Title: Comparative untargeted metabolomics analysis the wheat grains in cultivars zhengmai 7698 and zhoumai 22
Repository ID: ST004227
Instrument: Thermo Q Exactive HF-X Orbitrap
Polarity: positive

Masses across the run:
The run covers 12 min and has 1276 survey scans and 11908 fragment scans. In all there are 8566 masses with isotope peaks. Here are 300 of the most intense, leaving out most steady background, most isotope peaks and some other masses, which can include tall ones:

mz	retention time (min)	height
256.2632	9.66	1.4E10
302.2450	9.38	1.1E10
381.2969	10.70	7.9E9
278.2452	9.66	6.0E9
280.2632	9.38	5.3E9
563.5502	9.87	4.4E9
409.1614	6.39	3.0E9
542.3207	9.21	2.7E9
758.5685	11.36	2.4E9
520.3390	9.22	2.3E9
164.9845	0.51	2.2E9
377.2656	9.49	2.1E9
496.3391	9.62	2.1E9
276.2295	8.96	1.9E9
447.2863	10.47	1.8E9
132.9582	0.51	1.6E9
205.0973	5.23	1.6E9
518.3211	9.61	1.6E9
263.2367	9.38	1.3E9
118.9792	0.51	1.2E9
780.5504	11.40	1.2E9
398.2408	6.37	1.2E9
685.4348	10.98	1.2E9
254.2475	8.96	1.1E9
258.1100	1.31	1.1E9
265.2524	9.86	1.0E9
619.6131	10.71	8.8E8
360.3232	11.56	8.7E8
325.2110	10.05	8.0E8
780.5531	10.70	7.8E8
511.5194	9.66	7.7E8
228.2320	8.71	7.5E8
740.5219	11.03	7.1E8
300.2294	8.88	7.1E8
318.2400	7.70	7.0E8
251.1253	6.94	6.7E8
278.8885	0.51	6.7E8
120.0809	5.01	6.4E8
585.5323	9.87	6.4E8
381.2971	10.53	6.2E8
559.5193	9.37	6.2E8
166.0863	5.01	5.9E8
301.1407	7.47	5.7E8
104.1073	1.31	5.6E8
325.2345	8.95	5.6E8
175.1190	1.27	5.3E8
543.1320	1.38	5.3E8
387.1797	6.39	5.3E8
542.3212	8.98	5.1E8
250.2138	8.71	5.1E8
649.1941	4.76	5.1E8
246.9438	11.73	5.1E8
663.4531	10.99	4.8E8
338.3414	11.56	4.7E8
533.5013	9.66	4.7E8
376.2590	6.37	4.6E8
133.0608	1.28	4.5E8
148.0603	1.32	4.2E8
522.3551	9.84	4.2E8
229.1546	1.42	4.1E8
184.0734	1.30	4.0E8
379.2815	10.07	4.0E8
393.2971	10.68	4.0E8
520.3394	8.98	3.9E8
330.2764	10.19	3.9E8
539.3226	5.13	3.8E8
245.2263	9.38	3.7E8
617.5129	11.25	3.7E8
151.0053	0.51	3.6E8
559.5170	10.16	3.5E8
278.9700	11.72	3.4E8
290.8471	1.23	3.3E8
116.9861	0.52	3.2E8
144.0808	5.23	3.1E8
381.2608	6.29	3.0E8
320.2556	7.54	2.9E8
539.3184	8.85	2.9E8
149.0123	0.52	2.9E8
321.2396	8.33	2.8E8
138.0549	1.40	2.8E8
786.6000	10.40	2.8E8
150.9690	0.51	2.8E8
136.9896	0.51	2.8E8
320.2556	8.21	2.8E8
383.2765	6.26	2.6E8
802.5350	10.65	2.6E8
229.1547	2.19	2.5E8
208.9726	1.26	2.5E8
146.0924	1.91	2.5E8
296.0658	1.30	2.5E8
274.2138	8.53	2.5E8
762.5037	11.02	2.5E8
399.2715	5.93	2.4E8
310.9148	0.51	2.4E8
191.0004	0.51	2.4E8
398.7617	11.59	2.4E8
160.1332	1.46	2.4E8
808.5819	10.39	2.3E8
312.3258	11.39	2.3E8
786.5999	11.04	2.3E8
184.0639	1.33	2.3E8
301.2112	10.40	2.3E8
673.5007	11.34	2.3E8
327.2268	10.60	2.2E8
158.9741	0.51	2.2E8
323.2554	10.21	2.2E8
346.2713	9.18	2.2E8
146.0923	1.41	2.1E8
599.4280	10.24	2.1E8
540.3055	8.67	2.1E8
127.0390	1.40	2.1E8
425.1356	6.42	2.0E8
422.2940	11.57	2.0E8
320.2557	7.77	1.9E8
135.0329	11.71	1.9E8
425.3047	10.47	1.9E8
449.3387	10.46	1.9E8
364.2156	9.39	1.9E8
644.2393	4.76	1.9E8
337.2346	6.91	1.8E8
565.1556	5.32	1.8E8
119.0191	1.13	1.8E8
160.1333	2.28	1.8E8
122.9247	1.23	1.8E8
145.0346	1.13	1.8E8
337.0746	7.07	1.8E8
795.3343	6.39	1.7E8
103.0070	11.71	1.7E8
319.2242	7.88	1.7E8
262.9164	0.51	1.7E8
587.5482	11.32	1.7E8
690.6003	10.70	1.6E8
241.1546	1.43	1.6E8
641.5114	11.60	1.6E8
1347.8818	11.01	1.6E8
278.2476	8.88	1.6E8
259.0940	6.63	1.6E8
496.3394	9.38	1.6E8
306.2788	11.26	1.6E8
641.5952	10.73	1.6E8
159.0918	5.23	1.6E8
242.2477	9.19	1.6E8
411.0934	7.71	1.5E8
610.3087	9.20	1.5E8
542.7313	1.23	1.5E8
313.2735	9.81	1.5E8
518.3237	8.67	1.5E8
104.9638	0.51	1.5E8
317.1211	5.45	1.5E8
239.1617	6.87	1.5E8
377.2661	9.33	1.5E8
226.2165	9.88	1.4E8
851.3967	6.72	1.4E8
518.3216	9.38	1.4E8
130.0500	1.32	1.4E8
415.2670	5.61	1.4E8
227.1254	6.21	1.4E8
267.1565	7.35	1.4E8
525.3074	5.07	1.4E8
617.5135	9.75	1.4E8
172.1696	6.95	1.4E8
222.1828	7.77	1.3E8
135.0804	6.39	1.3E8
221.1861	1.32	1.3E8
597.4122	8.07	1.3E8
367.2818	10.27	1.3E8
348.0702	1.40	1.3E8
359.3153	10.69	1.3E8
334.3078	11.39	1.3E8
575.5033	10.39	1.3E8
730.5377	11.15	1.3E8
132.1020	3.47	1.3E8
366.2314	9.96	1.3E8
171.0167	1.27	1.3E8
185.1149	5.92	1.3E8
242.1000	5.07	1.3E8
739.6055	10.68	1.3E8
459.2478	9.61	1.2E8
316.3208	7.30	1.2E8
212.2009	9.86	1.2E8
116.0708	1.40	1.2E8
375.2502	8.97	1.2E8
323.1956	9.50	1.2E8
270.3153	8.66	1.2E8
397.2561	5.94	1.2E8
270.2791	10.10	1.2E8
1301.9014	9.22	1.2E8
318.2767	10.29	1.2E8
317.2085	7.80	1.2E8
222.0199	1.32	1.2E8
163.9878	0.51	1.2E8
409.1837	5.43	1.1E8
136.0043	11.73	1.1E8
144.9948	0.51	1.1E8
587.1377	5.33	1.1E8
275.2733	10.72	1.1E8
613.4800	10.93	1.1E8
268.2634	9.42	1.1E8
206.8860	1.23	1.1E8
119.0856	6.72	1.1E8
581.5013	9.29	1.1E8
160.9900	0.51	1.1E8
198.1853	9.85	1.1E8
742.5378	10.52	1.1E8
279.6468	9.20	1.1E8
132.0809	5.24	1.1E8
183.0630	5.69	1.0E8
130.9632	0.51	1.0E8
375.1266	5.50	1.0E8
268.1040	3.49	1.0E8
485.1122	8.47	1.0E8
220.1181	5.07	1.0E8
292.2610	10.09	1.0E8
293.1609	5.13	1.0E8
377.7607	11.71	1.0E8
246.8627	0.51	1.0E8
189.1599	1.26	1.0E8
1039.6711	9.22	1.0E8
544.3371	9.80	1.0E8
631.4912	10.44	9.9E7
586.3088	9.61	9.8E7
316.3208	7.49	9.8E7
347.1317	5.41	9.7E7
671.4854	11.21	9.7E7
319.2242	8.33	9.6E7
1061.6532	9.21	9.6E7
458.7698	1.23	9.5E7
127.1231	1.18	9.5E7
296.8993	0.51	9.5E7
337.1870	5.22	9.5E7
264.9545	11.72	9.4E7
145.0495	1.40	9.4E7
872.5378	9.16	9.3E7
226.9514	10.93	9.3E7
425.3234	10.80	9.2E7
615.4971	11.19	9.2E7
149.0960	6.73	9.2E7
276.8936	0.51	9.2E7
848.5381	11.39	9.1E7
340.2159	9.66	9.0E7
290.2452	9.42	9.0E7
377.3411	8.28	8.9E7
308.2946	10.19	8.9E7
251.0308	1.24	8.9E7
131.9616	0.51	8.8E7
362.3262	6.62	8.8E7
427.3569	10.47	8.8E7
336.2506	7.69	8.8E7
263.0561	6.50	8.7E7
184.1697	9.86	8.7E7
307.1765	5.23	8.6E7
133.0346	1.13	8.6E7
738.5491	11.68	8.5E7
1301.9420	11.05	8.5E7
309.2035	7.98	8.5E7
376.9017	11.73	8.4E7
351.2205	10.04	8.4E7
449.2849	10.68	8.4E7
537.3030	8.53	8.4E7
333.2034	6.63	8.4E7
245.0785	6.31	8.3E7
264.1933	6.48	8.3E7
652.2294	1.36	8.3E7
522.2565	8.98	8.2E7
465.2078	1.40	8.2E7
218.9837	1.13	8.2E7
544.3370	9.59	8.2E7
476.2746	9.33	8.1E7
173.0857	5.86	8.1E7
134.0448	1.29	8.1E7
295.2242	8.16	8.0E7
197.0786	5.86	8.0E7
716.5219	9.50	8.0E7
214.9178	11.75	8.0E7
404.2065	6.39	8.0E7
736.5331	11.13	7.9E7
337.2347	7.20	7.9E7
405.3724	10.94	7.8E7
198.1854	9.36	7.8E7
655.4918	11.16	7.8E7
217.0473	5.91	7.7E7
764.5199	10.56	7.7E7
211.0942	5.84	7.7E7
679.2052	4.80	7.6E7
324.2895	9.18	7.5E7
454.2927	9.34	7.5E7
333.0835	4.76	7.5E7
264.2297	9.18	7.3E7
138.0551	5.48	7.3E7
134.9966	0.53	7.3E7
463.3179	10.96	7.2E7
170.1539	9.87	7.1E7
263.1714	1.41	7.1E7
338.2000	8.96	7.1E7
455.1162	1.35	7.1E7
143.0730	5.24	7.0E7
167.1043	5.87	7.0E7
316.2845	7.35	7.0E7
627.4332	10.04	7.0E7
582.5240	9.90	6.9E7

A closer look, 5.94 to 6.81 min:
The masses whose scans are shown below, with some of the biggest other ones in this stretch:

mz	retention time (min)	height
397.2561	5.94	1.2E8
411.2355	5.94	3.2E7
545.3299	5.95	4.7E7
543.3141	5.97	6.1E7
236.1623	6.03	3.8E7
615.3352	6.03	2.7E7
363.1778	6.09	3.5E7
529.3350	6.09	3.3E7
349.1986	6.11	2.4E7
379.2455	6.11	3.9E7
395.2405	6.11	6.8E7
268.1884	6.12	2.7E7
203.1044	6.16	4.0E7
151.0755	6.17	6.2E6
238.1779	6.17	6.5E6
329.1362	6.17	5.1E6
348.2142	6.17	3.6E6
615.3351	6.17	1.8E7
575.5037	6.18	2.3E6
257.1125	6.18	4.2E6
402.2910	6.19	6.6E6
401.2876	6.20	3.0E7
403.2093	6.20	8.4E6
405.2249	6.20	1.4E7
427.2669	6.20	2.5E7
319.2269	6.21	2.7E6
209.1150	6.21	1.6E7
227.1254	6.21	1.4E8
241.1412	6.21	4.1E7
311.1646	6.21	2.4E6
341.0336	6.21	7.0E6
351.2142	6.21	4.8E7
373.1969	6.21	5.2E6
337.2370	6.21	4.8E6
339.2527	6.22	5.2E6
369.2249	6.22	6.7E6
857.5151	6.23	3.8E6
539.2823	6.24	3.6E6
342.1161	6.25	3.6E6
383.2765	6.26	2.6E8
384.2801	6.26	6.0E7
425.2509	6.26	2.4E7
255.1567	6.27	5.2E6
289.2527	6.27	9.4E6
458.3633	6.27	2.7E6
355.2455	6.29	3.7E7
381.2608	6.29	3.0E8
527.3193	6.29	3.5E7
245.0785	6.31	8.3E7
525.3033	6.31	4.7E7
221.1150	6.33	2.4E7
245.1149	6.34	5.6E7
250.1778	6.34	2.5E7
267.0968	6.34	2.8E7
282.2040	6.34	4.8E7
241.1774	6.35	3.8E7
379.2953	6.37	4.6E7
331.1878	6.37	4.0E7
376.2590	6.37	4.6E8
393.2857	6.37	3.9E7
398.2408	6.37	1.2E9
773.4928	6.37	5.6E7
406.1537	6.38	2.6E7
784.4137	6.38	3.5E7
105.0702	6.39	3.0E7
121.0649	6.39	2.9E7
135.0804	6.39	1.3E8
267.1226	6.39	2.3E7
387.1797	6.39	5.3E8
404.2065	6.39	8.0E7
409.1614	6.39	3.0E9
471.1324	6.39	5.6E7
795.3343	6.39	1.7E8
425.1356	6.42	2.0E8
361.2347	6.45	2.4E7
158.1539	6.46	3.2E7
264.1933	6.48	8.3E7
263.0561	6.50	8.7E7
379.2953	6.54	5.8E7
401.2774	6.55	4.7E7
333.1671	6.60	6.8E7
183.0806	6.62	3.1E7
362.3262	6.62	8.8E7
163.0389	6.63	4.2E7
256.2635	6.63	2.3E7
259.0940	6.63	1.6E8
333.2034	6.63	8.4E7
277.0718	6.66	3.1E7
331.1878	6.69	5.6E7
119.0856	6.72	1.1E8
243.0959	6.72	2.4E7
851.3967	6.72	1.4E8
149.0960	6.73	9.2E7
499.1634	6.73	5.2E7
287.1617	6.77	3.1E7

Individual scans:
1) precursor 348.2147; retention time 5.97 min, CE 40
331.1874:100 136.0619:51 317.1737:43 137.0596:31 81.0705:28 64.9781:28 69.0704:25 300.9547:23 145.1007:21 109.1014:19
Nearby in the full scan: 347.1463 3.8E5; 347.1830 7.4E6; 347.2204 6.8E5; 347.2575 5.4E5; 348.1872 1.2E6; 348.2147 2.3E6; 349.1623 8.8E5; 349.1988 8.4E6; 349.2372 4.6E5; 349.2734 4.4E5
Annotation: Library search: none. No formula scored well. Precursor loses CH5N to 317.1737. Fragments with one fitting formula: 109.1014 C8H13+, 81.0705 C6H9+, 69.0704 C5H9+.

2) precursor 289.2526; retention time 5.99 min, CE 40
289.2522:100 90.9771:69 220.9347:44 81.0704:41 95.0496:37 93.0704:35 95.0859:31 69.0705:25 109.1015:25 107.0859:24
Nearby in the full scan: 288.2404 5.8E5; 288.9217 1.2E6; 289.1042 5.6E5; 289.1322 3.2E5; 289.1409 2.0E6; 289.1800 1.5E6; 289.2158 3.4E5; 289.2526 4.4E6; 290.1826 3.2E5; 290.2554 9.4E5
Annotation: Ion formula C20H33O+; adduct and structure open. The spectrum may be mixed.
Annotated peaks: 69.0705 C5H9+ | 81.0704 C6H9+ | 93.0704 C7H9+ loss of C13H24O | 95.0496 C6H7O+ loss of C14H26 | 95.0859 C7H11+ loss of C13H22O | 107.0859 C8H11+ loss of C12H22O | 109.1015 C8H13+ loss of C12H20O | 289.2522 precursor

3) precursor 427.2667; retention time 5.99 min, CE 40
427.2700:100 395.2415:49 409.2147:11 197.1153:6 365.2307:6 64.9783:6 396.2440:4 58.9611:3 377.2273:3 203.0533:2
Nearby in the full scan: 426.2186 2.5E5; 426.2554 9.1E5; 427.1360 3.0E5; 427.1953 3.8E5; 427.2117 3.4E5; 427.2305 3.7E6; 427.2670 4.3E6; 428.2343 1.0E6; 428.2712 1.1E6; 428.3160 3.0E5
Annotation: Best ion formula, uncertain: C21H40NaO7+. The spectrum may be mixed.
Annotated peaks: 197.1153 C9H18NaO3+ | 203.0533 C6H12NaO6+ | 365.2307 C19H34NaO5+ loss of C2H6O2 | 395.2415 C20H36NaO6+ loss of CH4O | 427.2700 precursor

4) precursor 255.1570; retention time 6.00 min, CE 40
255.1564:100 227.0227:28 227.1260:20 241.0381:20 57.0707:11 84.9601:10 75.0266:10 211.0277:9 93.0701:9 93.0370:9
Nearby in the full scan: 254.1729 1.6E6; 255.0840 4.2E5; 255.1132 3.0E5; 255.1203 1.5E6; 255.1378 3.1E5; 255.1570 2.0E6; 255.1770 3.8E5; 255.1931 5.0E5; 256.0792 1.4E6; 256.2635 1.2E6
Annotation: Ion formula C12H24NaO4+; adduct and structure open. Another ion of the same compound would help confirm this. The spectrum may be mixed.

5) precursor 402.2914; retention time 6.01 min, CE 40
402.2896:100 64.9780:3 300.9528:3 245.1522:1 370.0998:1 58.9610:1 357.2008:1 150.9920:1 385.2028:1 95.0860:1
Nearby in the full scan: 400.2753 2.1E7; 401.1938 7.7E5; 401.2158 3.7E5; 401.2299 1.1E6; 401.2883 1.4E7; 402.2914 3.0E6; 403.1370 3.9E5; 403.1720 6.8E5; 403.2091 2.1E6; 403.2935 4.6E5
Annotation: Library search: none. No formula scored well. Fragments with one fitting formula: 95.0860 C7H11+.

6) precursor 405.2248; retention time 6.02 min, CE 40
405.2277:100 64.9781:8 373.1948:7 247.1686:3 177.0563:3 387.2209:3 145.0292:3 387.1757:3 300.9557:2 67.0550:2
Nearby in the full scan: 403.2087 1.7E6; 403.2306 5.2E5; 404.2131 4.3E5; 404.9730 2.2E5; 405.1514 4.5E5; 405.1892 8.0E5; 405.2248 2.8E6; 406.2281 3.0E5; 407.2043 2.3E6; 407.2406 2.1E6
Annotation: C21H34NaO6+; most likely C21H34O6 as [M+Na]+. No structure assigned.

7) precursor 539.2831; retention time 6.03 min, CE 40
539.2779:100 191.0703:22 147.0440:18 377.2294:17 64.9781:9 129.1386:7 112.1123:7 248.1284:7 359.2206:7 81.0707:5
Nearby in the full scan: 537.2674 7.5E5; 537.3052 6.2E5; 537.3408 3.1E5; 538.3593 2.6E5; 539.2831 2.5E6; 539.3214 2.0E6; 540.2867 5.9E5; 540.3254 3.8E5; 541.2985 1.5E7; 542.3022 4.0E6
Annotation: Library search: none. Candidate ion formulas, none certain: C22H44N4O9P+ 0.63; C24H39N6O8+ 0.14. Top candidate: [M+H]+ of C22H43N4O9P. If C22H44N4O9P+: assigned product ions: 248.1284 C14H18NO3+, 129.1386 C7H17N2+, 112.1123 C7H14N+, 81.0707 C6H9+. Precursor loses C6H12O6 to 359.2206.

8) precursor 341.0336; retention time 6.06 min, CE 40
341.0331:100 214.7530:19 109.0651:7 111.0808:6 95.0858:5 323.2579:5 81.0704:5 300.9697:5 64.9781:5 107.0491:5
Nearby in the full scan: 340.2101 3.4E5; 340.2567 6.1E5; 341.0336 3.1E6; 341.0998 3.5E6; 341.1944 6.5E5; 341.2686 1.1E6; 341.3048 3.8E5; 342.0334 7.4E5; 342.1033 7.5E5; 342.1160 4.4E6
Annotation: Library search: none. No formula scored well. Fragments with one fitting formula: 111.0808 C7H11O+, 109.0651 C7H9O+, 95.0858 C7H11+, 81.0704 C6H9+. The spectrum may be mixed.

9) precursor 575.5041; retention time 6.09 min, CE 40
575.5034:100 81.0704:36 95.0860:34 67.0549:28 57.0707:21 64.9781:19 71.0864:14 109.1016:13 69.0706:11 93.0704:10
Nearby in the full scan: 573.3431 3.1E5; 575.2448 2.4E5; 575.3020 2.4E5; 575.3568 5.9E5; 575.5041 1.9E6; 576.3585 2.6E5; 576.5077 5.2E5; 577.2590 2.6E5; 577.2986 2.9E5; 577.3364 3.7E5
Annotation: C37H67O4+; most likely C37H68O5 as [M+H-H2O]+. No structure assigned. Class: Glycerolipids.
Annotated peaks: 57.0707 C4H9+ | 67.0549 C5H7+ | 69.0706 C5H9+ | 71.0864 C5H11+ | 81.0704 C6H9+ | 93.0704 C7H9+ | 95.0860 C7H11+ | 109.1016 C8H13+ | 575.5034 precursor

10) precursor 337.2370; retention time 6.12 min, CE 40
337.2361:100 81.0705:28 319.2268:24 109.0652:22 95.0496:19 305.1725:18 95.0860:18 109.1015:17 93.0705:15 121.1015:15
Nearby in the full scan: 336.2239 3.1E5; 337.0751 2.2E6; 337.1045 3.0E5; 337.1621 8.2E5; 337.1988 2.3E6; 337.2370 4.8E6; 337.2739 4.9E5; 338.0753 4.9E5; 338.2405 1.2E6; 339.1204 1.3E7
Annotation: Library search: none. Candidate ion formulas, none certain: C20H33O4+ 0.96. If C20H33O4+: fragments: 319.2268 C20H31O3+, 121.1015 C9H13+, 109.1015 C8H13+, 109.0652 C7H9O+, 95.0860 C7H11+, 95.0496 C6H7O+, 93.0705 C7H9+, 81.0705 C6H9+. Precursor loses H2O to 319.2268. The spectrum may be mixed.

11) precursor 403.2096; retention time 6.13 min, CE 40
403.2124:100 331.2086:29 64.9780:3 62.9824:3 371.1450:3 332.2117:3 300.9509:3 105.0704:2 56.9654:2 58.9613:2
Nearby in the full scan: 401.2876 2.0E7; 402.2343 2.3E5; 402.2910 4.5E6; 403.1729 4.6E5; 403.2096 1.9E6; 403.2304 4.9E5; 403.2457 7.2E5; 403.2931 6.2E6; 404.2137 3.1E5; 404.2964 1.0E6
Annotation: Best ion formula, uncertain: C21H32NaO6+. This scan alone may not settle the call. The spectrum may be mixed.

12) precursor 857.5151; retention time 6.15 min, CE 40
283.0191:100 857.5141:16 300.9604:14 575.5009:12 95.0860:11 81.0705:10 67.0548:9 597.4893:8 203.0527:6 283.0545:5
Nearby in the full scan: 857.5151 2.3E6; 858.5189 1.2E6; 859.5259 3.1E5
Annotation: C43H79NaO13P+; most likely C43H79O13P as [M+Na]+. No structure assigned. Class: Glycerophospholipids.
Annotated peaks: 67.0548 C5H7+ | 81.0705 C6H9+ | 95.0860 C7H11+ | 203.0527 C6H12NaO6+ | 283.0191 C6H13NaO9P+ | 575.5009 C35H68NaO4+ | 857.5141 precursor

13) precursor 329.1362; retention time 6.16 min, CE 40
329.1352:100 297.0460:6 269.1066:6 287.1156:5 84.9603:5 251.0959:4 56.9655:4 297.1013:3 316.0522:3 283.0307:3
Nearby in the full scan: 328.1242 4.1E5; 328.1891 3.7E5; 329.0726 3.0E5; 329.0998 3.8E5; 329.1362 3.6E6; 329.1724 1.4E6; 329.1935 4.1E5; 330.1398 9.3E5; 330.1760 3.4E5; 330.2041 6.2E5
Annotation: Best ion formula, uncertain: C17H22NaO5+. Another ion of the same compound would help confirm this.

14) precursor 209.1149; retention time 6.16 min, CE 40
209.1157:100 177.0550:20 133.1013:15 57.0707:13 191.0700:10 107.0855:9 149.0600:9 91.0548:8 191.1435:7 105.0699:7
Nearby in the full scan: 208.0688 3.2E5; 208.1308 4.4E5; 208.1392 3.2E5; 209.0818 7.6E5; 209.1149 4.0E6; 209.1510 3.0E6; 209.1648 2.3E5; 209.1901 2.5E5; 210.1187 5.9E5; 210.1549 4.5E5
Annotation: C10H18NaO3+; most likely C10H18O3 as [M+Na]+. No structure assigned. The spectrum may be mixed.
Annotated peaks: 57.0707 C4H9+ loss of C6H9NaO3 | 91.0548 C7H7+ | 105.0699 C8H9+ | 107.0855 C8H11+ | 133.1013 C10H13+ | 209.1157 precursor

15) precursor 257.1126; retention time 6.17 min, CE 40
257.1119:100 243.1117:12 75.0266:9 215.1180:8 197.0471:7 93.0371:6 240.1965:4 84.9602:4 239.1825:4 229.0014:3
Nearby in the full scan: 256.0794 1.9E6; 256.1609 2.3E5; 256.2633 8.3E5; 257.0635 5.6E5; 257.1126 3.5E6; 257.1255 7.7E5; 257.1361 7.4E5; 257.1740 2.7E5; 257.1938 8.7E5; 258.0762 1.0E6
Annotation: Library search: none. No formula scored well. The spectrum may be mixed.

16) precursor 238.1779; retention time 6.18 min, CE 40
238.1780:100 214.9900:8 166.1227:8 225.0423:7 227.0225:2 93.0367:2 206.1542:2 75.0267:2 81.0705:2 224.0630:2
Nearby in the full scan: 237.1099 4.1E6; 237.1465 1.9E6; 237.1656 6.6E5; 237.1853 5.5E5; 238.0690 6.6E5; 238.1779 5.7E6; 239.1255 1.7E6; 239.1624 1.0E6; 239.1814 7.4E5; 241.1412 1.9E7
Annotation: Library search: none. No formula scored well.

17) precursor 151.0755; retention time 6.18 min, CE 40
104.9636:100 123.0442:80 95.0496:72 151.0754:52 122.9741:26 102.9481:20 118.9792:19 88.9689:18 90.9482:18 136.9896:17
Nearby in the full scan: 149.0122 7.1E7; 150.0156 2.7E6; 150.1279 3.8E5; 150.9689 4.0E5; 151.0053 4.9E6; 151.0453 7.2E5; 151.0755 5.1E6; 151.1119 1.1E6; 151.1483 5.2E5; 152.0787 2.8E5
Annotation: C9H11O2+; most likely C9H10O2 as [M+H]+. No structure assigned. Much of the strong signal is not assigned to this ion. The spectrum may be mixed.

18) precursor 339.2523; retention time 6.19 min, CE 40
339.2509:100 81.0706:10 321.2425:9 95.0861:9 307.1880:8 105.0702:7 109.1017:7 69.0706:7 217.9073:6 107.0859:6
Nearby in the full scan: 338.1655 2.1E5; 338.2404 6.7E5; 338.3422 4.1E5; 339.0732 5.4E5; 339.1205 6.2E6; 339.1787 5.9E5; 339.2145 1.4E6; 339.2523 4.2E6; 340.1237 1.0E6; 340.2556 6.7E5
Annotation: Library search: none. Candidate ion formulas, none certain: C20H35O4+ 0.93. Top candidate: [M+H]+ of C20H34O4. If C20H35O4+: peaks explained: 321.2425 C20H33O3+, 109.1017 C8H13+, 107.0859 C8H11+, 105.0702 C8H9+, 95.0861 C7H11+, 81.0706 C6H9+, 69.0706 C5H9+. Precursor loses H2O to 321.2425. The spectrum may be mixed.

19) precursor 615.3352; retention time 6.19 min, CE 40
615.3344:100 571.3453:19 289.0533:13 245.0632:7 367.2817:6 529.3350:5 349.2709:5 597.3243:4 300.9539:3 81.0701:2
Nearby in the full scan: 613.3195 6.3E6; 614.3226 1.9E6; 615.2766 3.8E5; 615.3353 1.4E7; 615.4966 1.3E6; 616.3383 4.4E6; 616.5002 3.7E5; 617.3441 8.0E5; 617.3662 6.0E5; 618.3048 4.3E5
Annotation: C29H52NaO12+; most likely C29H52O12 as [M+Na]+. No structure assigned.
Annotated peaks: 81.0701 C6H9+ | 245.0632 C8H14NaO7+ | 289.0533 C9H14NaO9+ | 349.2709 C20H38NaO3+ | 367.2817 C20H40NaO4+ | 529.3350 C26H50NaO9+ loss of C3H2O3 | 571.3453 C28H52NaO10+ loss of CO2 | 597.3243 C29H50NaO11+ loss of H2O | 615.3344 precursor

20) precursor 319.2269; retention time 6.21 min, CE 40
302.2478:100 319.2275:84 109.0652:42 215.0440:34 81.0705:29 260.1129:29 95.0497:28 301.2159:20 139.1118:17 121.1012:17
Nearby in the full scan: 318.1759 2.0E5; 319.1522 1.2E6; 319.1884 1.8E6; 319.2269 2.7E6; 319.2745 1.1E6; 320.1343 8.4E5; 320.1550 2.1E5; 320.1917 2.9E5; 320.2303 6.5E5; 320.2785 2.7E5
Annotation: Ion formula C20H31O3+; adduct and structure open. The spectrum may be mixed.
Annotated peaks: 81.0705 C6H9+ | 95.0497 C6H7O+ | 109.0652 C7H9O+ | 121.1012 C9H13+ loss of C11H18O3 | 139.1118 C9H15O+ loss of C11H16O2 | 301.2159 C20H29O2+ loss of H2O | 319.2275 precursor

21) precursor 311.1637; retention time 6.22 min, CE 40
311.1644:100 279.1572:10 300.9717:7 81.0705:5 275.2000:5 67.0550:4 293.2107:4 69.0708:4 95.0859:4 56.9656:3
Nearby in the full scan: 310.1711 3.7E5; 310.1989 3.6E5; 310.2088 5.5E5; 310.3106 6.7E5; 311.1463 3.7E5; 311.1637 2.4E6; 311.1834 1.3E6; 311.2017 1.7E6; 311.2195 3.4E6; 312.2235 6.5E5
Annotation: Ion formula C20H23O3+; adduct and structure open. May be an in-source fragment. The spectrum may be mixed.
Annotated peaks: 67.0550 C5H7+ | 69.0708 C5H9+ | 81.0705 C6H9+ | 95.0859 C7H11+ | 311.1644 precursor

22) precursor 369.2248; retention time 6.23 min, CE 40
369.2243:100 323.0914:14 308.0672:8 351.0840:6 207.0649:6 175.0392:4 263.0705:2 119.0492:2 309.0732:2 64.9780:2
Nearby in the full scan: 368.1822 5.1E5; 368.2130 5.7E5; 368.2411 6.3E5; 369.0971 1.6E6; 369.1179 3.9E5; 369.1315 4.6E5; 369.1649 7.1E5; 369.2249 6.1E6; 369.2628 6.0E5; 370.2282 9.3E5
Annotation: Best ion formula, uncertain: C18H34NaO6+. Another ion of the same compound would help confirm this.

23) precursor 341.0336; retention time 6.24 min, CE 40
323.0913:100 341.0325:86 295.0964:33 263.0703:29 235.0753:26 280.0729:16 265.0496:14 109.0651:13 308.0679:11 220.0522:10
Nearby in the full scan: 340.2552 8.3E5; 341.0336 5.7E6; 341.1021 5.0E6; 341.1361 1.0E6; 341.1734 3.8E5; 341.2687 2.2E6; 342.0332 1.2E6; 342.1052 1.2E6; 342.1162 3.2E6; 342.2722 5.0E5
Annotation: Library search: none. No formula scored well. Fragments with one fitting formula: 109.0651 C7H9O+. The spectrum may be mixed.

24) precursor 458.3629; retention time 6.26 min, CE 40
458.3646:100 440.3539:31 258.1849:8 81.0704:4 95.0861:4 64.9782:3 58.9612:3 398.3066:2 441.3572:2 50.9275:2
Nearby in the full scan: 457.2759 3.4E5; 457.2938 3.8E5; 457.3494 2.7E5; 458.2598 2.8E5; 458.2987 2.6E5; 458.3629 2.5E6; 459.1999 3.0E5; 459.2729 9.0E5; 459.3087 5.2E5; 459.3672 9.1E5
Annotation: Ion formula C29H48NO3+; adduct and structure open.
Annotated peaks: 81.0704 C6H9+ | 95.0861 C7H11+ | 258.1849 C17H24NO+ | 398.3066 C26H40NO2+ loss of C3H8O | 440.3539 C29H46NO2+ loss of H2O | 458.3646 precursor

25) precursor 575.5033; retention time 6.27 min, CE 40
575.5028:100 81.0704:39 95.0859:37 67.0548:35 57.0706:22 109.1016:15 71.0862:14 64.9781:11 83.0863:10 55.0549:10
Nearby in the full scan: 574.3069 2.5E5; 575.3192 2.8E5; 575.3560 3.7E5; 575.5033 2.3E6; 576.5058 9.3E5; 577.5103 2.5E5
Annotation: C37H67O4+; most likely C37H68O5 as [M+H-H2O]+. No structure assigned. Class: Glycerolipids.
Annotated peaks: 55.0549 C4H7+ | 57.0706 C4H9+ | 67.0548 C5H7+ | 71.0862 C5H11+ | 81.0704 C6H9+ | 83.0863 C6H11+ | 95.0859 C7H11+ | 109.1016 C8H13+ | 575.5028 precursor

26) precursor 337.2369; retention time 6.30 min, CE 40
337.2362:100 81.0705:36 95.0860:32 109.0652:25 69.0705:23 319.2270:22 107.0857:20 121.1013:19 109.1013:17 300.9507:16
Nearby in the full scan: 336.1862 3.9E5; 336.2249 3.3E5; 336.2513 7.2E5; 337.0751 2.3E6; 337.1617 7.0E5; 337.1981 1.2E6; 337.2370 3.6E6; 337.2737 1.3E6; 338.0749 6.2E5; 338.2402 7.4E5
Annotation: C20H32O4, [M+H]+: 14-hydroxy-14-(hydroxymethyl)-5,9-dimethyltetracyclo[11.2.1.0,.0,]hexadecane-5-carboxylic acid or an isomer (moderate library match). CC1(C(=O)O)CCCC2(C)C3CCC4CC3(CCC12)CC4(O)CO. Belongs to Lipids and lipid-like molecules > Prenol lipids.
Annotated peaks: 69.0705 C5H9+ | 81.0705 C6H9+ | 95.0860 C7H11+ | 107.0857 C8H11+ | 109.0652 C7H9O+ | 109.1013 C8H13+ | 121.1013 C9H13+ | 337.2362 precursor

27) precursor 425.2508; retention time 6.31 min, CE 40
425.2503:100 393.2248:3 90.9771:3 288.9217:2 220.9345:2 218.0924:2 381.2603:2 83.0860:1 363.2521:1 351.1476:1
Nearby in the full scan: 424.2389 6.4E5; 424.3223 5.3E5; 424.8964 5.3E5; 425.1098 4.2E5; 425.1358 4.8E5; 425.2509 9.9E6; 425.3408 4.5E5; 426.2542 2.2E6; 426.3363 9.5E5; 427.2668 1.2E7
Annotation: C21H38NaO7+; most likely C21H38O7 as [M+Na]+. No structure assigned.
Annotated peaks: 83.0860 C6H11+ | 363.2521 C20H36NaO4+ loss of CH2O3 | 381.2603 C20H38NaO5+ loss of CO2 | 393.2248 C20H34NaO6+ loss of CH4O | 425.2503 precursor

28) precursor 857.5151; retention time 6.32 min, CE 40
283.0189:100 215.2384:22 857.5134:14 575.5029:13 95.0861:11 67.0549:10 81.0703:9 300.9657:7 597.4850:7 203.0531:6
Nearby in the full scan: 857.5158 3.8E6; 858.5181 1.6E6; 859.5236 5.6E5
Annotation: C43H79NaO13P+; most likely C43H79O13P as [M+Na]+. No structure assigned. Class: Glycerophospholipids. This scan alone may not settle the call.
Annotated peaks: 67.0549 C5H7+ | 81.0703 C6H9+ | 95.0861 C7H11+ | 203.0531 C6H12NaO6+ | 215.2384 C14H31O+ | 283.0189 C6H13NaO9P+ | 857.5134 precursor

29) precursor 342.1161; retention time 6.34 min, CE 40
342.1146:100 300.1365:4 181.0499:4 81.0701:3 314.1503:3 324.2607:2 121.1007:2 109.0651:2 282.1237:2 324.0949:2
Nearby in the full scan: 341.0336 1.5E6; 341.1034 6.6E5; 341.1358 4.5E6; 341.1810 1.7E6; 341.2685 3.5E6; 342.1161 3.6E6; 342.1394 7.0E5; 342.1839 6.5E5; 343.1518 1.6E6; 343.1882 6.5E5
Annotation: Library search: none. No formula scored well. Fragments with one fitting formula: 109.0651 C7H9O+, 81.0701 C6H9+.

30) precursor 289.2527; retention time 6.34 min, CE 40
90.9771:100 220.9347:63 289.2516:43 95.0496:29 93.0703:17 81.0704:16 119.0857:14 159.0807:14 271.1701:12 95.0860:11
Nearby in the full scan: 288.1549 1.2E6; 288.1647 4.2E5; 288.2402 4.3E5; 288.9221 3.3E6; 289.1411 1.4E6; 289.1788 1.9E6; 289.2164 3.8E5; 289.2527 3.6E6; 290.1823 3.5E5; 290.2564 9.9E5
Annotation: Ion formula C20H33O+; adduct and structure open. The spectrum may be mixed.

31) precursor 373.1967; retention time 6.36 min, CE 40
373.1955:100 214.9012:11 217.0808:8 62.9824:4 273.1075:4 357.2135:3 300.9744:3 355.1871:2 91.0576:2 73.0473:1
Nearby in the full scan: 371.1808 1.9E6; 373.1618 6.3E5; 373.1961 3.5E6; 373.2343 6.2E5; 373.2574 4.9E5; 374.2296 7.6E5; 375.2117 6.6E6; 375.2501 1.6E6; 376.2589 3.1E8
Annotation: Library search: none. No formula scored well. Precursor loses H2O to 355.1871.

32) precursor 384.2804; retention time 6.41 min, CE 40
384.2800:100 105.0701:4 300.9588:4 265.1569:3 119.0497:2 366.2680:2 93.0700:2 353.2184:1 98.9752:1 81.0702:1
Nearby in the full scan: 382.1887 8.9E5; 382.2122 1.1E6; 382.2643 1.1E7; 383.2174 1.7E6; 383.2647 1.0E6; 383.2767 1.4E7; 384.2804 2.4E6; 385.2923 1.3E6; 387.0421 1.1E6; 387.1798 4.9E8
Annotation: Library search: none. No formula scored well. Fragments with one fitting formula: 105.0701 C8H9+, 93.0700 C7H9+, 81.0702 C6H9+.

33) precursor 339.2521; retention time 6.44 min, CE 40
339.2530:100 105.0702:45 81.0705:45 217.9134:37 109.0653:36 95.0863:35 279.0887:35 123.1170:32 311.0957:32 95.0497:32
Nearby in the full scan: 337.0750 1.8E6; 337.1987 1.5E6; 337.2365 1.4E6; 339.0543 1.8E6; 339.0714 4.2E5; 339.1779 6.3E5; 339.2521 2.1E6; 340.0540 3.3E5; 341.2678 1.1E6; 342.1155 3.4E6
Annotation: Ion formula C20H35O4+; adduct and structure open.
Annotated peaks: 81.0705 C6H9+ | 95.0497 C6H7O+ | 95.0863 C7H11+ | 105.0702 C8H9+ | 109.0653 C7H9O+ | 123.1170 C9H15+ | 339.2530 precursor

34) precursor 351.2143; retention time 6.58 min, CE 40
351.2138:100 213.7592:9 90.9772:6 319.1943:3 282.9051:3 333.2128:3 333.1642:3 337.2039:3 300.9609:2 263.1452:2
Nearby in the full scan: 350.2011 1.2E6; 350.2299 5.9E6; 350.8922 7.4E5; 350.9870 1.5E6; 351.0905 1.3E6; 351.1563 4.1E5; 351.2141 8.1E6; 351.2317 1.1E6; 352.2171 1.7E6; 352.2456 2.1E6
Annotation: Best ion formula, uncertain: C18H32NaO5+. Another ion of the same compound would help confirm this.

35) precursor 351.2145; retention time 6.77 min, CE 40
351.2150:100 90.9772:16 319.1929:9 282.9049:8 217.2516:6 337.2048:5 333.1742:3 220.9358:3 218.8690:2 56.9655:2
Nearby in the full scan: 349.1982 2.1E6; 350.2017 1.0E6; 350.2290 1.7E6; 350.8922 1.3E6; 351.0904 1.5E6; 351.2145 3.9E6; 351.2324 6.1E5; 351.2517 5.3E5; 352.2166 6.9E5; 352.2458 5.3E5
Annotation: Best ion formula, uncertain: C18H32NaO5+. The spectrum may be mixed.

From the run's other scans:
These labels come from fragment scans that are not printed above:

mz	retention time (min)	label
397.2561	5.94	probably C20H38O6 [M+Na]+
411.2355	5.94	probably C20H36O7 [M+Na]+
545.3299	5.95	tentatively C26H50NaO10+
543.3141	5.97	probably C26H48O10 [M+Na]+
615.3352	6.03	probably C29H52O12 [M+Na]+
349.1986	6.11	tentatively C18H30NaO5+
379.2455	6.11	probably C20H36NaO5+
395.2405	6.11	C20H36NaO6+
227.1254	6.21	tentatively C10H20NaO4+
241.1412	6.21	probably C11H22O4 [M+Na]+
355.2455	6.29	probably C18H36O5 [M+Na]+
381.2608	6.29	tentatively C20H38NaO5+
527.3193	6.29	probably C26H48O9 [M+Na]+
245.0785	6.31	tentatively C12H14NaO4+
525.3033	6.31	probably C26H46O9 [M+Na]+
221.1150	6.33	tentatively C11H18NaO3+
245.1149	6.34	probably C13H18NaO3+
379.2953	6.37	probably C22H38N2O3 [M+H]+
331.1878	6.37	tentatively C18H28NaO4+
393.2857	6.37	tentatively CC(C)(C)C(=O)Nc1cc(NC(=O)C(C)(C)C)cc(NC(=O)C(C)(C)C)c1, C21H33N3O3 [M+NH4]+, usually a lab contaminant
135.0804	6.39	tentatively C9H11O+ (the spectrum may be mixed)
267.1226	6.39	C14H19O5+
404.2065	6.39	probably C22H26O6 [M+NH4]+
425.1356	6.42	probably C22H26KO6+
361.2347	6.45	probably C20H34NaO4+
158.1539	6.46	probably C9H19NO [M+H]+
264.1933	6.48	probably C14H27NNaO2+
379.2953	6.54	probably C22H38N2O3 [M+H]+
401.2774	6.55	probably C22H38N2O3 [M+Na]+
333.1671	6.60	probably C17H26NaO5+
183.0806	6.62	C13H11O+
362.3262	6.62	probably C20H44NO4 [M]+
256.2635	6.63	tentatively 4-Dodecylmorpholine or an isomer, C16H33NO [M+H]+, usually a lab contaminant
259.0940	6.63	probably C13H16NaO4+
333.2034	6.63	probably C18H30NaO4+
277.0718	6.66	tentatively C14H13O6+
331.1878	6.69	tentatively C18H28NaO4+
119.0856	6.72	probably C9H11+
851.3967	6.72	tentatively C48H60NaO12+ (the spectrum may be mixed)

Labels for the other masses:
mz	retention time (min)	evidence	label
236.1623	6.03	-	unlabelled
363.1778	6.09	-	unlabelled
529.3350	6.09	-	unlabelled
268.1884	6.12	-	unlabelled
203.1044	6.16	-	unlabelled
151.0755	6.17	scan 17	probably C9H10O2 [M+H]+ (the spectrum may be mixed)
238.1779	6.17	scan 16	unlabelled
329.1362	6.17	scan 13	tentatively C17H22NaO5+
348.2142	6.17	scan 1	unlabelled
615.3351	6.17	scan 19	probably C29H52O12 [M+Na]+
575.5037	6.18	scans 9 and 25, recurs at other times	probably C37H68O5 [M+H-H2O]+ (perhaps background, or a peak's tail)
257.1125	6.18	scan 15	unlabelled
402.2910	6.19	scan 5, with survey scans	probably an isotope peak of 401.2876
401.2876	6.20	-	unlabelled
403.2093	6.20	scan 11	tentatively C21H32NaO6+ (the spectrum may be mixed)
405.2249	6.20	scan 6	probably C21H34O6 [M+Na]+
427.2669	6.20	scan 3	tentatively C21H40NaO7+ (the spectrum may be mixed)
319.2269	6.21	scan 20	C20H31O3+ (the spectrum may be mixed)
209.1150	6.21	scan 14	probably C10H18O3 [M+Na]+ (the spectrum may be mixed)
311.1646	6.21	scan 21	probably C20H23O3+ (the spectrum may be mixed)
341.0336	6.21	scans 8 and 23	unlabelled
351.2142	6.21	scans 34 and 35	tentatively C18H32NaO5+
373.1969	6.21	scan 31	unlabelled
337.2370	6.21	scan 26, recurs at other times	tentatively 14-hydroxy-14-(hydroxymethyl)-5,9-dimethyltetracyclo[11.2.1.0,.0,]hexadecane-5-carboxylic acid or an isomer, C20H32O4 [M+H]+ (perhaps background, or a peak's tail)
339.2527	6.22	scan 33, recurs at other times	C20H35O4+ (perhaps background, or a peak's tail)
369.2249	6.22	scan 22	tentatively C18H34NaO6+
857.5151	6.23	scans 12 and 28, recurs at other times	probably C43H79O13P [M+Na]+ (perhaps background, or a peak's tail)
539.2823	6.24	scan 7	unlabelled
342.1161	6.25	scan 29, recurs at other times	unlabelled (perhaps background, or a peak's tail)
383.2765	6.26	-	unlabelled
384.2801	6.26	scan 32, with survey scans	probably an isotope peak of 383.2765
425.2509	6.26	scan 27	probably C21H38O7 [M+Na]+
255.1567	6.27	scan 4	probably C12H24NaO4+ (the spectrum may be mixed)
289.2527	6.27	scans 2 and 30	C20H33O+ (the spectrum may be mixed)
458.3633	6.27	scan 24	C29H48NO3+
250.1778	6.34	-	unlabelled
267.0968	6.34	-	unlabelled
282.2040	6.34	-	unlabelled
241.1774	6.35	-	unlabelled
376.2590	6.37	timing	probably [M+H]+ of the molecule that gives 393.2857 (C21H33N3O3), usually a lab contaminant
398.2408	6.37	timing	probably [M+Na]+ of the molecule that gives 393.2857 (C21H33N3O3), usually a lab contaminant
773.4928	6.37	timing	probably [2M+Na]+ of the molecule that gives 393.2857 (C21H33N3O3), usually a lab contaminant
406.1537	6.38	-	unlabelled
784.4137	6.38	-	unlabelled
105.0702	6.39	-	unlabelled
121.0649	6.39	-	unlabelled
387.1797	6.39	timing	probably [M+H]+ of the molecule that gives 404.2065 (C22H26O6)
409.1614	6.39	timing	probably [M+Na]+ of the molecule that gives 404.2065 (C22H26O6)
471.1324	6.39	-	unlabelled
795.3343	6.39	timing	probably [2M+Na]+ of the molecule that gives 404.2065 (C22H26O6)
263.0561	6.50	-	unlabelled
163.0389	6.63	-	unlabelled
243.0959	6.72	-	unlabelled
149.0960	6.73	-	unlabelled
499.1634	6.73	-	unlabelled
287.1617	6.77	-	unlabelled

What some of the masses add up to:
- At 6.37 min, 4 masses probably come from one molecule, tentatively CC(C)(C)C(=O)Nc1cc(NC(=O)C(C)(C)C)cc(NC(=O)C(C)(C)C)c1 (C21H33N3O3), usually a lab contaminant: 393.2857 [M+NH4]+, 376.2590 [M+H]+, 398.2408 [M+Na]+ and 773.4928 [2M+Na]+.
- At 6.39 min, 4 masses probably come from one molecule, C22H26O6: 404.2065 [M+NH4]+, 387.1797 [M+H]+, 409.1614 [M+Na]+ and 795.3343 [2M+Na]+.